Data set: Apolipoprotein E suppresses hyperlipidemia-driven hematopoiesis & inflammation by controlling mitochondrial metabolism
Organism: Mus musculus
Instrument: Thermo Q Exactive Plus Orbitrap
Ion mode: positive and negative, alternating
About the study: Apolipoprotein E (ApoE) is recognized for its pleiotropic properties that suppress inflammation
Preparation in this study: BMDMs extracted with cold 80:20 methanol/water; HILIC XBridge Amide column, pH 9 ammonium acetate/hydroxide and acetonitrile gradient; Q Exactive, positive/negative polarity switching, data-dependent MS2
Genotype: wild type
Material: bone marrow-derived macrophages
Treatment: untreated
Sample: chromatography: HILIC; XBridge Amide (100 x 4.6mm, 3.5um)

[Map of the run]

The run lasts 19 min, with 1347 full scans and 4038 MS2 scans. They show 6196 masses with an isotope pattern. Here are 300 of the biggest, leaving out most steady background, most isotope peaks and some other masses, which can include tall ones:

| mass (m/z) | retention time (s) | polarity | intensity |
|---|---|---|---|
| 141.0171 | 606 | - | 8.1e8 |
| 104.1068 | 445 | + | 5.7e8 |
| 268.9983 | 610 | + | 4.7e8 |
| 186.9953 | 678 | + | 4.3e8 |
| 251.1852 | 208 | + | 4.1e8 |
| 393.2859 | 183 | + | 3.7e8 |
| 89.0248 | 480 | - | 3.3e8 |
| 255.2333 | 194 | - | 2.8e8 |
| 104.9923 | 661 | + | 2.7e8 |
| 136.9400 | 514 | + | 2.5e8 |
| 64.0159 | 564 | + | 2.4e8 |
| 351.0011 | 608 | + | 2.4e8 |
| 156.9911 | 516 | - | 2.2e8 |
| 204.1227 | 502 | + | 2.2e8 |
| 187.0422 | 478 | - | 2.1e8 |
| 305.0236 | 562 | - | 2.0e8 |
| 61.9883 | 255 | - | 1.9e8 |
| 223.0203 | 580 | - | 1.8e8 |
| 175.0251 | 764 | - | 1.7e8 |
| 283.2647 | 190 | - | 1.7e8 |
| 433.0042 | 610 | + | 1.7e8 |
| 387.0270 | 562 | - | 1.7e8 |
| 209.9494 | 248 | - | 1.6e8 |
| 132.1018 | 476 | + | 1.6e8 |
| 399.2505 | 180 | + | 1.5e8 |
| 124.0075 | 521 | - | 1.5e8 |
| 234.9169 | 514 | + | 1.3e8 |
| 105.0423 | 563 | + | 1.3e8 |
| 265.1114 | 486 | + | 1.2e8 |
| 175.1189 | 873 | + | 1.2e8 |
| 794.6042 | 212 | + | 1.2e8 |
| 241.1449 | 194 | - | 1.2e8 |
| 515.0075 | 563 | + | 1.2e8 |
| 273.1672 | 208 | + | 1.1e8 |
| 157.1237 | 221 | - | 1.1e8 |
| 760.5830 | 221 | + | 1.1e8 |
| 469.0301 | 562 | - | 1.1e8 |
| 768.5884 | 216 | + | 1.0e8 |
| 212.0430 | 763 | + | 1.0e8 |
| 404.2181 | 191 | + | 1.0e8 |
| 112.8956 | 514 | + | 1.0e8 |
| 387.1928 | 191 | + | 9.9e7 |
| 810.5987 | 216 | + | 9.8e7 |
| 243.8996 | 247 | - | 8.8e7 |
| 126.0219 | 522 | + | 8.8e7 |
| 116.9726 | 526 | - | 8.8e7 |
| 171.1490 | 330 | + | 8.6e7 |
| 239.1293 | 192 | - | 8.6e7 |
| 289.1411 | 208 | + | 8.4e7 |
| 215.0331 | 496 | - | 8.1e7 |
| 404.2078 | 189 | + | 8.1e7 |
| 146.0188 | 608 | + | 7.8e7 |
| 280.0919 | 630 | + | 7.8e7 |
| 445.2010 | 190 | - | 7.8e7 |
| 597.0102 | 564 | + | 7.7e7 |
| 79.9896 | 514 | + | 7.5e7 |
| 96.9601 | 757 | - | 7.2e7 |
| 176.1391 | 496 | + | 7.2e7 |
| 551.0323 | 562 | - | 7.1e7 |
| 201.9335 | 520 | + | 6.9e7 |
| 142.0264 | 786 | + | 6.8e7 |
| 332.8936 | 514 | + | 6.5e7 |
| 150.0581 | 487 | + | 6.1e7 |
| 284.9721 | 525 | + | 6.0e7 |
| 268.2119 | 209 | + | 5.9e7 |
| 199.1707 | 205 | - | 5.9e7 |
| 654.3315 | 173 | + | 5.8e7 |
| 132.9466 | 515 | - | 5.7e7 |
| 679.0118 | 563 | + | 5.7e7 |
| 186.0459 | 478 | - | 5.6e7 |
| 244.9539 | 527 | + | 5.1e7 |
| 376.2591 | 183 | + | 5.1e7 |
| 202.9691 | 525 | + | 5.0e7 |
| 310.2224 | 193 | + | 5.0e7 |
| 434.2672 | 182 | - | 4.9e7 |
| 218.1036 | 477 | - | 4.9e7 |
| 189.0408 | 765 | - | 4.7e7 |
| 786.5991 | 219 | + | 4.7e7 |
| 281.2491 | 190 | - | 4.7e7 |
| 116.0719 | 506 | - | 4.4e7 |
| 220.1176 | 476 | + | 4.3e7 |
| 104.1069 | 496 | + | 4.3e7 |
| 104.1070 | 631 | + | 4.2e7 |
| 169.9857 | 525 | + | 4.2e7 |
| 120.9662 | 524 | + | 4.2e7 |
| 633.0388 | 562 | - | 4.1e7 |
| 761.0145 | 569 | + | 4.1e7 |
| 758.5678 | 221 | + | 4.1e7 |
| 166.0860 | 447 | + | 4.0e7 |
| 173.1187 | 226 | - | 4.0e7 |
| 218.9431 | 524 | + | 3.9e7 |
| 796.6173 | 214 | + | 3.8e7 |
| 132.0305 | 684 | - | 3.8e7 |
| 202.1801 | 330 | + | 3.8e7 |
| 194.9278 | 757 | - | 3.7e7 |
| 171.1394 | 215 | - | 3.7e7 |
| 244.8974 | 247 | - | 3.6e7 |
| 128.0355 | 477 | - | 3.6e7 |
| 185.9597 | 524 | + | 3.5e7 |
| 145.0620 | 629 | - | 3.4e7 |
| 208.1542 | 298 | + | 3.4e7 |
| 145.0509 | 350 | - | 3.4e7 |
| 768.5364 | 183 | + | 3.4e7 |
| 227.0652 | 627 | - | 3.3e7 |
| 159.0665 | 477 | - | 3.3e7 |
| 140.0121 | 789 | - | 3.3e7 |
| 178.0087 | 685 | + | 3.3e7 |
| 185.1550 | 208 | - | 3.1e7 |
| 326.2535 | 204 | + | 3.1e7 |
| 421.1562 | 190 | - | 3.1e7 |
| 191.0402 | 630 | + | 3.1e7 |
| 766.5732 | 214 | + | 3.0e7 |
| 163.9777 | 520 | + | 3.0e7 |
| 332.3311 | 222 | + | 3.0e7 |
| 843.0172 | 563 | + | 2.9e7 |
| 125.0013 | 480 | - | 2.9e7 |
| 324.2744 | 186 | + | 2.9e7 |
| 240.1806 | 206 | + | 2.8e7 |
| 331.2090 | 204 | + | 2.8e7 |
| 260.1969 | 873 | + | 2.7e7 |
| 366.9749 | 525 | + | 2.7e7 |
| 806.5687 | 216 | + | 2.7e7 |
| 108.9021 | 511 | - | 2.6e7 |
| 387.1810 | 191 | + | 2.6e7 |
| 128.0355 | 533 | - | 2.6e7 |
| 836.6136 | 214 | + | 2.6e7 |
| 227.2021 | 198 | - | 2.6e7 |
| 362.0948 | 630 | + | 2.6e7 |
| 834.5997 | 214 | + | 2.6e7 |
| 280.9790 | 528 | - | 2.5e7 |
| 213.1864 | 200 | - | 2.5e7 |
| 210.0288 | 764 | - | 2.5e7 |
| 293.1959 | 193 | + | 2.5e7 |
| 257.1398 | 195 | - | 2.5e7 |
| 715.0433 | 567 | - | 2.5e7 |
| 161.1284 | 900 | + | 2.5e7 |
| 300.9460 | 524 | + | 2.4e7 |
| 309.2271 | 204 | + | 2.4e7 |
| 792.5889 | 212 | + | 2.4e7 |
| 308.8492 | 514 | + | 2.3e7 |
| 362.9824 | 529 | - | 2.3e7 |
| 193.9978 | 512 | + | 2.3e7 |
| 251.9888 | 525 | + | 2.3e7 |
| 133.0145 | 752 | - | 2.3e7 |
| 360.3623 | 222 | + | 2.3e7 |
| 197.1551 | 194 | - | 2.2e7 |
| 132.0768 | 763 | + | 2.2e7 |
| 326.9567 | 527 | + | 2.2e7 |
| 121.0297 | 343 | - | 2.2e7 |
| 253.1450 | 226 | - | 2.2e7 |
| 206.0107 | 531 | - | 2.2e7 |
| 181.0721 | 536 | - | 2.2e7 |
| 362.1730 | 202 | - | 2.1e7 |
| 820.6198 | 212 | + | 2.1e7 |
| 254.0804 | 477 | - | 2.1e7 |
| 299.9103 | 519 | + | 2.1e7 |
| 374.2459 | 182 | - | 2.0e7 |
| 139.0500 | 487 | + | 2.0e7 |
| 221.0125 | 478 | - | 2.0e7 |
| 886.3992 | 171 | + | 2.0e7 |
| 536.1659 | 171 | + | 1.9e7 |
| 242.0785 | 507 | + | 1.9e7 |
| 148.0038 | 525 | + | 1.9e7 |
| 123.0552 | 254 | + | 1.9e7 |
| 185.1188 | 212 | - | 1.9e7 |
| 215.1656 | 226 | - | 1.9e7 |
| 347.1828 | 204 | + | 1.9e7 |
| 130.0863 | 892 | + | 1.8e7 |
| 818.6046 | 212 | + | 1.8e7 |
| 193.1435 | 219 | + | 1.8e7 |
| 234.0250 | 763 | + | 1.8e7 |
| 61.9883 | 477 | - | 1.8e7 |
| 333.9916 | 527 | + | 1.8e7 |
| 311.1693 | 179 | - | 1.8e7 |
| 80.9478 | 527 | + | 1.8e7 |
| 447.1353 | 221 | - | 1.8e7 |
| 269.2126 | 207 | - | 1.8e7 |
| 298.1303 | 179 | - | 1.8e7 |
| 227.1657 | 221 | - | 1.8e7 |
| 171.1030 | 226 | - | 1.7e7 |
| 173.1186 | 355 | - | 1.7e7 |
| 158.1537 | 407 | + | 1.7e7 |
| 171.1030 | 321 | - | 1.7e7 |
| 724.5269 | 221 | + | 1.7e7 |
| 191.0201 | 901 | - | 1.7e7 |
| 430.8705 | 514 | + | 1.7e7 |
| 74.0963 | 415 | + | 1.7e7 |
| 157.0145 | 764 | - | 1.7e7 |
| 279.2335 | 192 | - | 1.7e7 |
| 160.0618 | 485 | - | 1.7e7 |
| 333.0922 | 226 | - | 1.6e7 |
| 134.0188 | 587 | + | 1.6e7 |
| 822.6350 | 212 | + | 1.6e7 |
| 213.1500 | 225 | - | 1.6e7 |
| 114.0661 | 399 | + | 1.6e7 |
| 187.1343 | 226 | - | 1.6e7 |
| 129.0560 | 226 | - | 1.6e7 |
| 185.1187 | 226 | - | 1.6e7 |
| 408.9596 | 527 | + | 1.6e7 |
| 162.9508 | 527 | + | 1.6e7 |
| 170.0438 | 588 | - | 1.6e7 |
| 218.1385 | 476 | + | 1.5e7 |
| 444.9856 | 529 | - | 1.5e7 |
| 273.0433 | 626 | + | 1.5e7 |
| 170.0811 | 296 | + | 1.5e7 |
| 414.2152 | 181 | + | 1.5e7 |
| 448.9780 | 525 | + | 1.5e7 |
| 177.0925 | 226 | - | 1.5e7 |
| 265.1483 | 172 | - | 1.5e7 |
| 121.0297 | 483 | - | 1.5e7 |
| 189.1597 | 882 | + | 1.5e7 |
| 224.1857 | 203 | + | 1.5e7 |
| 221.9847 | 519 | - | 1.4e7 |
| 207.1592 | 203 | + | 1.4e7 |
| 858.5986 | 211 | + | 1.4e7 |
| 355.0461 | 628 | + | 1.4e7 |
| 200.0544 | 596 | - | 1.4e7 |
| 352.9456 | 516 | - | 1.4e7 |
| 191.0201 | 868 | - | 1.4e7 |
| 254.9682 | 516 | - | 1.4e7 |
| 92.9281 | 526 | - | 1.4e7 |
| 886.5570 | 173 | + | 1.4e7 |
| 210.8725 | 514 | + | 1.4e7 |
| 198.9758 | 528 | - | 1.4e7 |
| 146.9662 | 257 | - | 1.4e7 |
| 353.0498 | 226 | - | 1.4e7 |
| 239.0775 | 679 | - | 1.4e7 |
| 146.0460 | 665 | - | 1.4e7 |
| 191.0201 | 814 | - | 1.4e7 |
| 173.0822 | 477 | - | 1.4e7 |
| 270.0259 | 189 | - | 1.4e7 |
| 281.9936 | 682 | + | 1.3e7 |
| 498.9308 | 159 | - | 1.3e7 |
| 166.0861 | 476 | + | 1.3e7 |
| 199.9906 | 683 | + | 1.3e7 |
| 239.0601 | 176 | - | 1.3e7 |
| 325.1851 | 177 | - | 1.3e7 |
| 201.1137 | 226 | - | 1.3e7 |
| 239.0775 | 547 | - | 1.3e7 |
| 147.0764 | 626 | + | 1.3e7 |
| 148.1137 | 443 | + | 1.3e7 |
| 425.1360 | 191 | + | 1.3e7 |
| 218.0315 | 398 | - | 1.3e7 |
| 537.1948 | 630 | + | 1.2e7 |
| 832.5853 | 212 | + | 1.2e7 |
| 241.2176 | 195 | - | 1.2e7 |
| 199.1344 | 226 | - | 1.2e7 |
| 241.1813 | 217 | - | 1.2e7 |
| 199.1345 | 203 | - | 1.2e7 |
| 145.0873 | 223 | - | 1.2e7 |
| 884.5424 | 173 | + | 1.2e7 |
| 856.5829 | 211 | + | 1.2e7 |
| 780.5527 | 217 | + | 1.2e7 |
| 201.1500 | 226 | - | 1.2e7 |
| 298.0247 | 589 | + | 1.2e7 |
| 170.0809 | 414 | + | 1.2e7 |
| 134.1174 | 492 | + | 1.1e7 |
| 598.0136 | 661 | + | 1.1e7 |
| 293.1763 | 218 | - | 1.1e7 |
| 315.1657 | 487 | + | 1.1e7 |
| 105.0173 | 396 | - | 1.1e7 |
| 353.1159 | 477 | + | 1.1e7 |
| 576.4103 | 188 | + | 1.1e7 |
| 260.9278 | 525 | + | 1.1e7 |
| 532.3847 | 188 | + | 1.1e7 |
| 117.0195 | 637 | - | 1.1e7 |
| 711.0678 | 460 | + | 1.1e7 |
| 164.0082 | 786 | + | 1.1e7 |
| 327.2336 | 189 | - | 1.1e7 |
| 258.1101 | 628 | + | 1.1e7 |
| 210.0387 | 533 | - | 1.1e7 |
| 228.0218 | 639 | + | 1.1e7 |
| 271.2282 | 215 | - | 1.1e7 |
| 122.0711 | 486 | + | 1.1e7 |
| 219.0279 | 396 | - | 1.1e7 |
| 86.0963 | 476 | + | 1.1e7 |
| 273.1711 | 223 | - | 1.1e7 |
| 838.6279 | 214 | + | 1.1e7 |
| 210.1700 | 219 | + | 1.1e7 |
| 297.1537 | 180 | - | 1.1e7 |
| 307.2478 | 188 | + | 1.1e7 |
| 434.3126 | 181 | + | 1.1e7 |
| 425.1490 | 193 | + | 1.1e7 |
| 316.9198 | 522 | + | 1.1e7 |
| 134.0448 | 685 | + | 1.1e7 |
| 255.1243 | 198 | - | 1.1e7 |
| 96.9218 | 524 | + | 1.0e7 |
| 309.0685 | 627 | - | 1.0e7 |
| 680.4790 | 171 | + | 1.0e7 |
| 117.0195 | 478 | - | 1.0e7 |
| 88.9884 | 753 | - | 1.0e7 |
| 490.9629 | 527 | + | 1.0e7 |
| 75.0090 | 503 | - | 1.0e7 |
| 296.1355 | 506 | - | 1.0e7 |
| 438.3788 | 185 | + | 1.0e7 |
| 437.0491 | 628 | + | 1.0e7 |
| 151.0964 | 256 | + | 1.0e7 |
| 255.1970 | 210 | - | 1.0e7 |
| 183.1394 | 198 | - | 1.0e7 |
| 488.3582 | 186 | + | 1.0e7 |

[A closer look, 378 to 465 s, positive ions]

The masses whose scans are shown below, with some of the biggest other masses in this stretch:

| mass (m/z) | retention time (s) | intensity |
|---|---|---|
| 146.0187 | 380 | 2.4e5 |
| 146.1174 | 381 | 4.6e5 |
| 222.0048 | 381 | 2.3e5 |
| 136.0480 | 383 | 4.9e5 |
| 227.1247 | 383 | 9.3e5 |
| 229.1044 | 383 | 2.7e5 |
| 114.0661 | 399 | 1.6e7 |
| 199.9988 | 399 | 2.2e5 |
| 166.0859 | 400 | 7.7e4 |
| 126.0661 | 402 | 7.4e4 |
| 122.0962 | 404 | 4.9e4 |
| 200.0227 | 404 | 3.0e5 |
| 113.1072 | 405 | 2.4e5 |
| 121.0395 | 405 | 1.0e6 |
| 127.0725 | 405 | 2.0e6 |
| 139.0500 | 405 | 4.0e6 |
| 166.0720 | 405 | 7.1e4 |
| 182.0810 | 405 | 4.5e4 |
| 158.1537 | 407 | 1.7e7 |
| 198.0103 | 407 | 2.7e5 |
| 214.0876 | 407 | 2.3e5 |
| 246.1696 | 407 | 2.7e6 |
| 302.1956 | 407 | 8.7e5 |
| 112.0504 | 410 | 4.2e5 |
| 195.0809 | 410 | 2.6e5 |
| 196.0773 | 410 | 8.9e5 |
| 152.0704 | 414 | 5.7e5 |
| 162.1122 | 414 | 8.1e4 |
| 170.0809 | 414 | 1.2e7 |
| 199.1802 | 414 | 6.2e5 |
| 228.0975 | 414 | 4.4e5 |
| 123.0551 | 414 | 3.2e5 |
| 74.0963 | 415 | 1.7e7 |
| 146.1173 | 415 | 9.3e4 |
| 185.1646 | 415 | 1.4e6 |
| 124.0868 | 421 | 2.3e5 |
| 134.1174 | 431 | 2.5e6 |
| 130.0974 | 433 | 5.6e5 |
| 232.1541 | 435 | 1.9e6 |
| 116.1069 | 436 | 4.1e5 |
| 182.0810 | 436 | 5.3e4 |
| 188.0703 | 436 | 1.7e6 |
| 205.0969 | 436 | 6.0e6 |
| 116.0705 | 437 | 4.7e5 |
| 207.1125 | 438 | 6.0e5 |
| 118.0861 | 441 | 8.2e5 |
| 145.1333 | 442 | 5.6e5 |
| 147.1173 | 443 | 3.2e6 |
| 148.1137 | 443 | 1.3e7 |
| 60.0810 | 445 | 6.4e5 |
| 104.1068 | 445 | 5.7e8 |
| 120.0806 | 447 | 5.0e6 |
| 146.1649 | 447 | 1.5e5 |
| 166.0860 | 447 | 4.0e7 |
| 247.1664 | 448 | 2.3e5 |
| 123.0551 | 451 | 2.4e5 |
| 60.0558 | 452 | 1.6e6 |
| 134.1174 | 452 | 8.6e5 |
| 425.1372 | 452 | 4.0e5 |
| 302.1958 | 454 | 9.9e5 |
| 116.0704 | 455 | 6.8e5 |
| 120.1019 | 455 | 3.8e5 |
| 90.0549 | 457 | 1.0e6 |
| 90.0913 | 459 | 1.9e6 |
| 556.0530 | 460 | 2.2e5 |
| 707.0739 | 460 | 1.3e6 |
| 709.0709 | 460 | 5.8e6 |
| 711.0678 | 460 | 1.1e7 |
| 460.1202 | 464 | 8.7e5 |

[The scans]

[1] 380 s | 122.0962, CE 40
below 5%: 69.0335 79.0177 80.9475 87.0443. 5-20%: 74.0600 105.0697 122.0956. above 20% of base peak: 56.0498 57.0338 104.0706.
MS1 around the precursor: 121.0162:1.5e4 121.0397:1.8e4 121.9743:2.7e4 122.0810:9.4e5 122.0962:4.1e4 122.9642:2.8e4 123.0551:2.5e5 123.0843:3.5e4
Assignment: Ion formula C8H12N+; adduct and structure open. The spectrum may be mixed.

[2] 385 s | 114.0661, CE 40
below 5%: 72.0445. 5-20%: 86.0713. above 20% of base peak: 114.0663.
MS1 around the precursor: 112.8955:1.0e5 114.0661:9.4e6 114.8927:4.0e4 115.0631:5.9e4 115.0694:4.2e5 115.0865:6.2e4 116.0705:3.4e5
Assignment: [M+H]+ of C4H7N3O; a weak lead is Creatinine, CN1CC(=O)NC1=N or something close to it. Estimated probability 0.68.
Ranked candidates for C4H7N3O [M+H]+:
  0.34 Creatinine, CN1CC(=O)NC1=N
  0.66 none of these
Assigned peaks:
  m/z 72.0445 C3H6NO+ (loss of CH2N2)
  m/z 86.0713 C3H8N3+ (loss of CO)
  m/z 114.0663 C4H8N3O+ precursor

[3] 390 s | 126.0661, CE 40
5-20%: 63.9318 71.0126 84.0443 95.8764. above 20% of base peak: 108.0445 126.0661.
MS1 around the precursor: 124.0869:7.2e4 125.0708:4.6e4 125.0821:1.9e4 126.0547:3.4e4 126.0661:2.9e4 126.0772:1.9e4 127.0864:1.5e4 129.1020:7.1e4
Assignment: Ion formula probably C5H8N3O+. The spectrum may be mixed.

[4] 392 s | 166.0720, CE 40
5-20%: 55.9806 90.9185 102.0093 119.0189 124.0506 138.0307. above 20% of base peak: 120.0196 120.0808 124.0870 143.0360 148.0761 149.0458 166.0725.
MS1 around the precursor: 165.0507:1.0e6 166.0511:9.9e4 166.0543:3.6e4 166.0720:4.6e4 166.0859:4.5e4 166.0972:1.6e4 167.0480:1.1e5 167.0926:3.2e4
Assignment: Ion formula probably C6H8N5O+. The call may need more than this one scan. Some main peaks are unassigned, so the spectrum may be mixed. The spectrum may be mixed.

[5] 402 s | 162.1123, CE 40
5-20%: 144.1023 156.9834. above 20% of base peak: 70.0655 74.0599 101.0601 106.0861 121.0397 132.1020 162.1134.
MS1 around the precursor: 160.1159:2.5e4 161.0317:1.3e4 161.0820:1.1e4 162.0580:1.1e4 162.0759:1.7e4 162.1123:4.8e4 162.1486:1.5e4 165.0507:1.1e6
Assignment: Ion formula probably C7H16NO3+. Estimated probability 0.63.
Assigned peaks:
  m/z 70.0655 C4H8N+ (loss of C3H8O3)
  m/z 74.0599 C3H8NO+ (loss of C4H8O2)
  m/z 101.0601 C5H9O2+ (loss of C2H7NO)
  m/z 106.0861 C4H12NO2+ (loss of C3H4O)
  m/z 132.1020 C6H14NO2+ (loss of CH2O)
  m/z 144.1023 C7H14NO2+ (loss of H2O)
  m/z 162.1134 C7H16NO3+ precursor

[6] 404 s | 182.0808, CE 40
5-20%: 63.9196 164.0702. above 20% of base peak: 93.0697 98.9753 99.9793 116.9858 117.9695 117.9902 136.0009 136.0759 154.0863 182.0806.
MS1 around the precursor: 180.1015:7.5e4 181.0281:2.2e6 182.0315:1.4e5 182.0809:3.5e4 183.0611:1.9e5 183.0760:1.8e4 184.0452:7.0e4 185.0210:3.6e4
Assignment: Neutral losses: CO to 154.0863, CH2O2 to 136.0759. Small ions: 136.0759 C8H10NO+, 93.0697 C7H9+. Often a marker: 136.0759 (tyrosine immonium); isomers are possible. No formula scored well. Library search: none. The spectrum may be mixed.

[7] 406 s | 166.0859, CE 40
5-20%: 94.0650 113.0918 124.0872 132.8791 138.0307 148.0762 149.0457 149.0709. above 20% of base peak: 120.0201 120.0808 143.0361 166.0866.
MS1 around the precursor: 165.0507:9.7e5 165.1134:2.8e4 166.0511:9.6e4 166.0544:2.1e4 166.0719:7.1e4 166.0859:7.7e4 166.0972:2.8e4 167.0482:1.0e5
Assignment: [M+H]+ of C9H11NO2; a weak lead is Phenylalanine, NC(Cc1ccccc1)C(=O)O or something close to it. Estimated probability 0.69. The spectrum may be mixed.
Ranked candidates for C9H11NO2 [M+H]+:
  0.44 Phenylalanine, NC(Cc1ccccc1)C(=O)O
  0.56 none of these
Assigned peaks:
  m/z 94.0650 C6H8N+ (loss of C3H4O2)
  m/z 120.0201 C7H4O2+•
  m/z 120.0808 C8H10N+ (loss of CH2O2)
  m/z 148.0762 C9H10NO+ (loss of H2O)
  m/z 166.0866 C9H12NO2+ precursor

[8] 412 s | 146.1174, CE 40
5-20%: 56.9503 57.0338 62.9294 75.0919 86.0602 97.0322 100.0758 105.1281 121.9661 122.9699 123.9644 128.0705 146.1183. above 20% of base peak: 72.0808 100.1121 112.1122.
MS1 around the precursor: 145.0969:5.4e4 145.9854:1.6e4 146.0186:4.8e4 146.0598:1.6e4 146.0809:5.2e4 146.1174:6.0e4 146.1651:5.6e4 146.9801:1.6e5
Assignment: Ion formula C7H16NO2+; adduct and structure open. Estimated probability 1.00.
Assigned peaks:
  m/z 57.0338 C3H5O+ (loss of C4H11NO)
  m/z 72.0808 C4H10N+ (loss of C3H6O2)
  m/z 86.0602 C4H8NO+ (loss of C3H8O)
  m/z 100.0758 C5H10NO+ (loss of C2H6O)
  m/z 100.1121 C6H14N+ (loss of CH2O2)
  m/z 146.1183 C7H16NO2+ precursor

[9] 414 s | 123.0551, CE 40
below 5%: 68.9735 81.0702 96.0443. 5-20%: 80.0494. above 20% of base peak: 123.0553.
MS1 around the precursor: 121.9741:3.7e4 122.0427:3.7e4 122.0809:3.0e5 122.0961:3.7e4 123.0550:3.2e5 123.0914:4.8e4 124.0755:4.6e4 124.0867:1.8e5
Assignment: Likely formula C6H6N2O ([M+H]+, ion C6H7N2O+). Estimated probability 0.91.
Ranked candidates for C6H6N2O [M+H]+:
  0.48 Nicotinamide, NC(=O)c1cccnc1
  0.35 Isonicotinamide, NC(=O)c1ccncc1
  0.17 none of these
Assigned peaks:
  m/z 80.0494 C5H6N+ (loss of HNCO)
  m/z 96.0443 C5H6NO+ (loss of HCN)
  m/z 123.0553 C6H7N2O+ precursor

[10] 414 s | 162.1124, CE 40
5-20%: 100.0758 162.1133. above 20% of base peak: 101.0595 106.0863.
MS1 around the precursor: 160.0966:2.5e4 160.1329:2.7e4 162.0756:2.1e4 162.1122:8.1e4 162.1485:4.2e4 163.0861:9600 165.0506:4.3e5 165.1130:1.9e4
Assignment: Ion formula C7H16NO3+; adduct and structure open. Estimated probability 0.98.
Assigned peaks:
  m/z 100.0758 C5H10NO+ (loss of C2H6O2)
  m/z 101.0595 C5H9O2+ (loss of C2H7NO)
  m/z 106.0863 C4H12NO2+ (loss of C3H4O)
  m/z 162.1133 C7H16NO3+ precursor

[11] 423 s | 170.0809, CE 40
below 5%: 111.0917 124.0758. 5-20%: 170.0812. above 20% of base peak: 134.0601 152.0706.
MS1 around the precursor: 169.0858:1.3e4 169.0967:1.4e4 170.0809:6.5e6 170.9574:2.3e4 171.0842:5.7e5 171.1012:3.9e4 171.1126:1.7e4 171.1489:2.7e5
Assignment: [M+H]+ of C8H11NO3; probably pyridoxine, Cc1ncc(CO)c(CO)c1O or a near isomer. Estimated probability 0.85. Class: Pyridines and derivatives.
Ranked candidates for C8H11NO3 [M+H]+:
  0.46 pyridoxine, Cc1ncc(CO)c(CO)c1O
  0.54 none of these
Assigned peaks:
  m/z 134.0601 C8H8NO+ (loss of 2 H2O)
  m/z 152.0706 C8H10NO2+ (loss of H2O)
  m/z 170.0812 C8H12NO3+ precursor

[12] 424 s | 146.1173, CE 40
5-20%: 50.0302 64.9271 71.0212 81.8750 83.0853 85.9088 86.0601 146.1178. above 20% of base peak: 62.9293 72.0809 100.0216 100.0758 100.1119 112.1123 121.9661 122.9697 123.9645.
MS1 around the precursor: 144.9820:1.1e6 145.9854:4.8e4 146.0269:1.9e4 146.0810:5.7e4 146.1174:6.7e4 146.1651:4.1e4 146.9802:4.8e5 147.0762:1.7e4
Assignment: Ion formula C7H16NO2+; adduct and structure open. The spectrum may be mixed.

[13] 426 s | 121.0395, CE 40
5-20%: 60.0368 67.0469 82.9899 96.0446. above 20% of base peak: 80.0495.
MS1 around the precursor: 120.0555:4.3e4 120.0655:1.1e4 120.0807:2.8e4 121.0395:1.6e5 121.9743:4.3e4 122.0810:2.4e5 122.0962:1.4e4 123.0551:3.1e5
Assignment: No formula scored well. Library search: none.

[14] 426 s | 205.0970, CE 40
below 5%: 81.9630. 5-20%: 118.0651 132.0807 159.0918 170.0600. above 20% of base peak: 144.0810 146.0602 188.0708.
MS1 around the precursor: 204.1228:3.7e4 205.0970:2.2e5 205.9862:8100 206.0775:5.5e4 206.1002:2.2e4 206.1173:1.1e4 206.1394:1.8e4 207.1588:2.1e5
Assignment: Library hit: Tryptophan; C11H12N2O2; [M+H]+; NC(Cc1c[nH]c2ccccc12)C(=O)O.
Assigned peaks:
  m/z 118.0651 C8H8N+ from *c1c[nH]c2ccccc12
  m/z 132.0807 C9H10N+ from *Cc1c[nH]c2ccccc12
  m/z 144.0810 C10H10N+ (loss of CH3NO2)
  m/z 146.0602 C9H8NO+ (loss of C2H5NO)
  m/z 159.0918 C10H11N2+ tryptophan immonium
  m/z 170.0600 C11H8NO+ (loss of H2O + NH3)
  m/z 188.0708 C11H10NO2+ (loss of NH3)

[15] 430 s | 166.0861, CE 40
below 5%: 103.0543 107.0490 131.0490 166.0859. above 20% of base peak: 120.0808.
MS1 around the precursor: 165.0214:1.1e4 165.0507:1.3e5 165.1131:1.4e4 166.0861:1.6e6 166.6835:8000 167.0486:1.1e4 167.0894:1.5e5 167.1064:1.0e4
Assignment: [M+H]+, C9H11NO2, NC(Cc1ccccc1)C(=O)O, Phenylalanine [level 2].
Assigned peaks:
  m/z 103.0543 C8H7+ (loss of CH5NO2)
  m/z 107.0490 C7H7O+ (loss of C2H5NO)
  m/z 120.0808 C8H10N+ (loss of CH2O2)
  m/z 131.0490 C9H7O+ (loss of H2O + NH3)
  m/z 166.0859 C9H12NO2+ precursor

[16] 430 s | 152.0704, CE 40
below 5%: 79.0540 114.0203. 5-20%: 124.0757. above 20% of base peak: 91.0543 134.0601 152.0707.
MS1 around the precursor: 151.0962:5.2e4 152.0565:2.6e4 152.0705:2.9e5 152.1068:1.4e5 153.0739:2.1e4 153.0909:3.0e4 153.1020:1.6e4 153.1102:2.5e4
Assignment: Comes out with scan 11, and the two masses fit one molecule, C8H11NO3, as [M+H]+ there and [M+H-H2O]+ here. So this ion is probably C8H10NO2+.
Ranked candidates:
  0.34 N-Methylanthranilic Acid, CNc1ccccc1C(=O)O as [M+H]+
  0.03 pyridoxine, Cc1ncc(CO)c(CO)c1O as [M+H-H2O]+
  0.63 none of these
Assigned peaks:
  m/z 91.0543 C7H7+ (loss of CH3NO2)
  m/z 124.0757 C7H10NO+ (loss of CO)
  m/z 134.0601 C8H8NO+ (loss of H2O)
  m/z 152.0707 C8H10NO2+ precursor

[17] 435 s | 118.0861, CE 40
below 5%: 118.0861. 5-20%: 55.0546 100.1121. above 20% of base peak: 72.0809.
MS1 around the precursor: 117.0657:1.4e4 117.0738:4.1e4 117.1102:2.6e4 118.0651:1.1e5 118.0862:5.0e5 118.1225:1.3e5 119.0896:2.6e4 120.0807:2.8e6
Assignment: Ion formula C5H12NO2+; adduct and structure open. Estimated probability 1.00. Class: Carboxylic acids and derivatives.
Assigned peaks:
  m/z 55.0546 C4H7+ (loss of CH5NO2)
  m/z 72.0809 C4H10N+ (loss of CH2O2)
  m/z 118.0861 C5H12NO2+ precursor

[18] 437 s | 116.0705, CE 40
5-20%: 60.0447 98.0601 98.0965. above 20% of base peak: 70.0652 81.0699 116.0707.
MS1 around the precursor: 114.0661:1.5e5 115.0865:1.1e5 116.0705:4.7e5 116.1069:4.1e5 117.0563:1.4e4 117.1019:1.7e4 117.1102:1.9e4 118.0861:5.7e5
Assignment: Likely Proline, O=C(O)C1CCCN1 (C5H9NO2, [M+H]+). Estimated probability 0.76.
Ranked candidates for C5H9NO2 [M+H]+:
  0.76 Proline, O=C(O)C1CCCN1
  0.24 none of these
Assigned peaks:
  m/z 60.0447 C2H6NO+ (loss of C3H4O)
  m/z 70.0652 C4H8N+ pyrrolinium (proline/pyrrolidine immonium)
  m/z 98.0601 C5H8NO+ (loss of H2O)
  m/z 116.0707 C5H10NO2+ precursor

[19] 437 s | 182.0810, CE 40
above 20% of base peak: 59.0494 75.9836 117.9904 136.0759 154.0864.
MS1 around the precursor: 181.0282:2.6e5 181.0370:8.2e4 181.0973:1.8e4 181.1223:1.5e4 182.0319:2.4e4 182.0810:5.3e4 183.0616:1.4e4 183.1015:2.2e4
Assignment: Likely formula C9H11NO3 ([M+H]+, ion C9H12NO3+). Estimated probability 0.77.
Ranked candidates for C9H11NO3 [M+H]+:
  0.34 3-Hydroxyphenylalanine, NC(Cc1cccc(O)c1)C(=O)O
  0.04 8-cyclopropyl-3-oxa-8-azabicyclo[3.2.1]octane-2,4-dione, O=C1OC(=O)C2CCC1N2C1CC1
  0.62 none of these
Assigned peaks:
  m/z 59.0494 C3H7O+ (loss of C6H5NO2)
  m/z 136.0759 C8H10NO+ (loss of CH2O2)
  m/z 154.0864 C8H12NO2+ (loss of CO)

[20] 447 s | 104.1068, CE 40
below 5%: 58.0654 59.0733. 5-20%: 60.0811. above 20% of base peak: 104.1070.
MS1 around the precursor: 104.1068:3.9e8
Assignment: [M]+ of C5H14NO; best candidate, uncertain: Choline, C[N+](C)(C)CCO. Estimated probability 0.62. Class: Organonitrogen compounds.
Ranked candidates for C5H14NO [M]+:
  0.62 Choline, C[N+](C)(C)CCO
  0.38 none of these
Assigned peaks:
  m/z 58.0654 C3H8N+ (loss of C2H6O)
  m/z 60.0811 C3H10N+ (loss of C2H4O)
  m/z 104.1070 C5H14NO+ precursor

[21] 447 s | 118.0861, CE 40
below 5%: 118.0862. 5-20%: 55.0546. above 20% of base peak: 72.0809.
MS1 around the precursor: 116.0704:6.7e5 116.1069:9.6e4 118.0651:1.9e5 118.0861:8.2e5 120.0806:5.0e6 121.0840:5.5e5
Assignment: Ion formula C5H12NO2+; adduct and structure open. Estimated probability 1.00. Class: Carboxylic acids and derivatives.
Assigned peaks:
  m/z 55.0546 C4H7+ (loss of CH5NO2)
  m/z 72.0809 C4H10N+ (loss of CH2O2)
  m/z 118.0862 C5H12NO2+ precursor

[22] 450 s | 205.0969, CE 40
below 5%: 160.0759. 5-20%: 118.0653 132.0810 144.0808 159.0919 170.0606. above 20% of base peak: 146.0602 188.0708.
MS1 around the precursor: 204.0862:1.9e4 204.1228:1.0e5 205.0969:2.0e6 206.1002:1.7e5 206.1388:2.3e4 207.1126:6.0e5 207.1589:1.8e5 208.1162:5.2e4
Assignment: Putatively Tryptophan (C11H12N2O2, [M+H]+): NC(Cc1c[nH]c2ccccc12)C(=O)O.
Assigned peaks:
  m/z 118.0653 C8H8N+ from *c1c[nH]c2ccccc12
  m/z 132.0810 C9H10N+ from *Cc1c[nH]c2ccccc12
  m/z 144.0808 C10H10N+ (loss of CH3NO2)
  m/z 146.0602 C9H8NO+ (loss of C2H5NO)
  m/z 159.0919 C10H11N2+ tryptophan immonium
  m/z 160.0759 C10H10NO+ (loss of CH3NO)
  m/z 170.0606 C11H8NO+ (loss of H2O + NH3)
  m/z 188.0708 C11H10NO2+ (loss of NH3)

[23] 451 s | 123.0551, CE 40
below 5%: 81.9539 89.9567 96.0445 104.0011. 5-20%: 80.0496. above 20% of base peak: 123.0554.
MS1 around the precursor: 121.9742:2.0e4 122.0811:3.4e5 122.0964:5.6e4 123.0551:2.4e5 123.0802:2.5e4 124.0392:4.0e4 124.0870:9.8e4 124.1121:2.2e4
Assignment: Likely formula C6H6N2O ([M+H]+, ion C6H7N2O+). Estimated probability 0.95.
Assigned peaks:
  m/z 80.0496 C5H6N+ (loss of HNCO)
  m/z 96.0445 C5H6NO+ (loss of HCN)
  m/z 123.0554 C6H7N2O+ precursor

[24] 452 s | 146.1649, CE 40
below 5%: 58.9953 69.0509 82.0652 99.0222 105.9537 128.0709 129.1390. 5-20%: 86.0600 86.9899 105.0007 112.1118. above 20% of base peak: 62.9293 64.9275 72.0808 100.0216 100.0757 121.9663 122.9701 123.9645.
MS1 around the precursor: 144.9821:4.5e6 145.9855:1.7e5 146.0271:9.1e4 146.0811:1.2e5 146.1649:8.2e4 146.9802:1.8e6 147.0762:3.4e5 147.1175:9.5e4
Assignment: Ion formula C7H20N3+; adduct and structure open. Some main peaks are unassigned, so the spectrum may be mixed. The spectrum may be mixed.

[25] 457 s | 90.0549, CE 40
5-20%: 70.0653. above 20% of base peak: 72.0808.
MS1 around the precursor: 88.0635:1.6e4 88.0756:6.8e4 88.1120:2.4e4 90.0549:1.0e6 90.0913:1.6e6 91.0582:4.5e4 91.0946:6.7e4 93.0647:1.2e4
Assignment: Ion formula C3H8NO2+; adduct and structure open. Some main peaks are unassigned, so the spectrum may be mixed. The spectrum may be mixed.

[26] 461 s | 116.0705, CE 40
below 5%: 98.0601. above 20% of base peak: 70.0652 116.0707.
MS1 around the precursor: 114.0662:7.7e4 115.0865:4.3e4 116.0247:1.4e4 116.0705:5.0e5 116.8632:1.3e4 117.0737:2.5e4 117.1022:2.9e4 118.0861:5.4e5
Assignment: Likely Proline, O=C(O)C1CCCN1 (C5H9NO2, [M+H]+). Estimated probability 0.79.
Ranked candidates for C5H9NO2 [M+H]+:
  0.79 Proline, O=C(O)C1CCCN1
  0.21 none of these
Assigned peaks:
  m/z 70.0652 C4H8N+ pyrrolinium (proline/pyrrolidine immonium)
  m/z 98.0601 C5H8NO+ (loss of H2O)
  m/z 116.0707 C5H10NO2+ precursor

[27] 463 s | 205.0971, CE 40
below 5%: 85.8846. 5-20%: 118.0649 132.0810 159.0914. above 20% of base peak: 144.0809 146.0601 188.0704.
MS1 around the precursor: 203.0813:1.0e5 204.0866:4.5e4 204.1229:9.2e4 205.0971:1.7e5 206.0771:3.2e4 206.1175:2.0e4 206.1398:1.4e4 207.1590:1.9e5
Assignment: Level 2: Tryptophan | C11H12N2O2 | [M+H]+ | NC(Cc1c[nH]c2ccccc12)C(=O)O Could also be O=C(O)CNCc1c[nH]c2ccccc12. (Organoheterocyclic compounds > Indoles and derivatives).
Assigned peaks:
  m/z 118.0649 C8H8N+ (loss of C3H5NO2)
  m/z 132.0810 C9H10N+ (loss of C2H3NO2)
  m/z 144.0809 C10H10N+ (loss of CH3NO2)
  m/z 146.0601 C9H8NO+ (loss of C2H5NO)
  m/z 159.0914 C10H11N2+ (loss of CH2O2)
  m/z 188.0704 C11H10NO2+ (loss of NH3)

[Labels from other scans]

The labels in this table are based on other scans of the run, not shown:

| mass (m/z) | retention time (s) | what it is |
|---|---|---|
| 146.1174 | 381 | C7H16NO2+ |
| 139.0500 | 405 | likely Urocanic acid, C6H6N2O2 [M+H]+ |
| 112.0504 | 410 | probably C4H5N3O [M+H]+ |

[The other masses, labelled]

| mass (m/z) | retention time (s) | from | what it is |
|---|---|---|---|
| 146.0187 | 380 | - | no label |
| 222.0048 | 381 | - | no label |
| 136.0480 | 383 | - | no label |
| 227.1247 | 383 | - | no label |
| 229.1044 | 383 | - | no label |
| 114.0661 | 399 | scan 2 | tentatively Creatinine or an isomer, C4H7N3O [M+H]+ |
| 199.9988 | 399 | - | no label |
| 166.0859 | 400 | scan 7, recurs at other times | tentatively Phenylalanine or an isomer, C9H11NO2 [M+H]+ (the spectrum may be mixed) (perhaps background, or a peak's tail) |
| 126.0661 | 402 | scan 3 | tentatively C5H8N3O+ (the spectrum may be mixed) |
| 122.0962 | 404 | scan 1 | probably C8H12N+ (the spectrum may be mixed) |
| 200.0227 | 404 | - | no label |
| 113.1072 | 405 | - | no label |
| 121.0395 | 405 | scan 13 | no label |
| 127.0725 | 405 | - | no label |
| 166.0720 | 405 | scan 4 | tentatively C6H8N5O+ (the spectrum may be mixed) |
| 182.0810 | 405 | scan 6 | no label |
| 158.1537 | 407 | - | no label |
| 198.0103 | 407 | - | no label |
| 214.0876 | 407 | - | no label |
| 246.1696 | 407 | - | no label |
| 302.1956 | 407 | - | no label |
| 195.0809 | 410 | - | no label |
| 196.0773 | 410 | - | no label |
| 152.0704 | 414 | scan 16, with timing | probably [M+H-H2O]+ of the molecule that gives 170.0809 (likely pyridoxine or an isomer) |
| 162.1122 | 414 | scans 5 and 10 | tentatively C7H16NO3+ |
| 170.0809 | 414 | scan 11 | likely pyridoxine or an isomer, C8H11NO3 [M+H]+ |
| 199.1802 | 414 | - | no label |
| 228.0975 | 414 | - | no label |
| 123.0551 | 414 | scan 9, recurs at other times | probably C6H6N2O [M+H]+ (perhaps background, or a peak's tail) |
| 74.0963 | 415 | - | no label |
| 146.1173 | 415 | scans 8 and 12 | C7H16NO2+ |
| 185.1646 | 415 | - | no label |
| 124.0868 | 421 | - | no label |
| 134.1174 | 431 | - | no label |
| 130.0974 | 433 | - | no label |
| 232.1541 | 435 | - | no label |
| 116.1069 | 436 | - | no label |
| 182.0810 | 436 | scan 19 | probably C9H11NO3 [M+H]+ |
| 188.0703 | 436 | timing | probably [M+H-NH3]+ of the molecule that gives 205.0969 (putatively Tryptophan) |
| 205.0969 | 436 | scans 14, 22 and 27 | putatively Tryptophan, C11H12N2O2 [M+H]+ |
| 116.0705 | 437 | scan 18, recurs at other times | likely Proline, C5H9NO2 [M+H]+ (perhaps background, or a peak's tail) |
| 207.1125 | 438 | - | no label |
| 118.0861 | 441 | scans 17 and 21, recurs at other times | C5H12NO2+ (perhaps background, or a peak's tail) |
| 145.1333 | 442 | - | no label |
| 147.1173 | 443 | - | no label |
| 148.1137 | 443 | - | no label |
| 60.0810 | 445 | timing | probably an in-source fragment of the molecule that gives 104.1068 (tentatively Choline) |
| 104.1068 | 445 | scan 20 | tentatively Choline, C5H14NO [M]+ |
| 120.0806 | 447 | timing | probably an in-source fragment of the molecule that gives 166.0860 (putatively Phenylalanine) |
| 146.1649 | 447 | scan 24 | probably C7H20N3+ (the spectrum may be mixed) |
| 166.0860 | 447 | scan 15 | putatively Phenylalanine, C9H11NO2 [M+H]+ |
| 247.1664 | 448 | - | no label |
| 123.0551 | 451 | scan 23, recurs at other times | probably C6H6N2O [M+H]+ (perhaps background, or a peak's tail) |
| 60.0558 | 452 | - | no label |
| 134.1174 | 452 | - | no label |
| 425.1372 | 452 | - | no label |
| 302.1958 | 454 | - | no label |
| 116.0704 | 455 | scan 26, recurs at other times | likely Proline, C5H9NO2 [M+H]+ (perhaps background, or a peak's tail) |
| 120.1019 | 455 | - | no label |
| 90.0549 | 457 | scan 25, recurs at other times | probably C3H8NO2+ (the spectrum may be mixed) (perhaps background, or a peak's tail) |
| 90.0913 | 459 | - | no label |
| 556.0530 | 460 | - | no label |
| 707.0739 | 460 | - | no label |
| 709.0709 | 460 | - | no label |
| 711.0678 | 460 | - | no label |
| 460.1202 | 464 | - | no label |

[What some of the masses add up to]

- At 414 s, 2 masses probably come from one molecule, likely pyridoxine or an isomer (C8H11NO3): 170.0809 [M+H]+ and 152.0704 [M+H-H2O]+.
- At 436 s, 2 masses probably come from one molecule, putatively Tryptophan (C11H12N2O2): 205.0969 [M+H]+ and 188.0703 [M+H-NH3]+.
- At 445 s, 2 masses probably come from one molecule, tentatively Choline (C5H14NO): 104.1068 [M]+ and 60.0810 fragment.
- At 447 s, 2 masses probably come from one molecule, putatively Phenylalanine (C9H11NO2): 166.0860 [M+H]+ and 120.0806 fragment.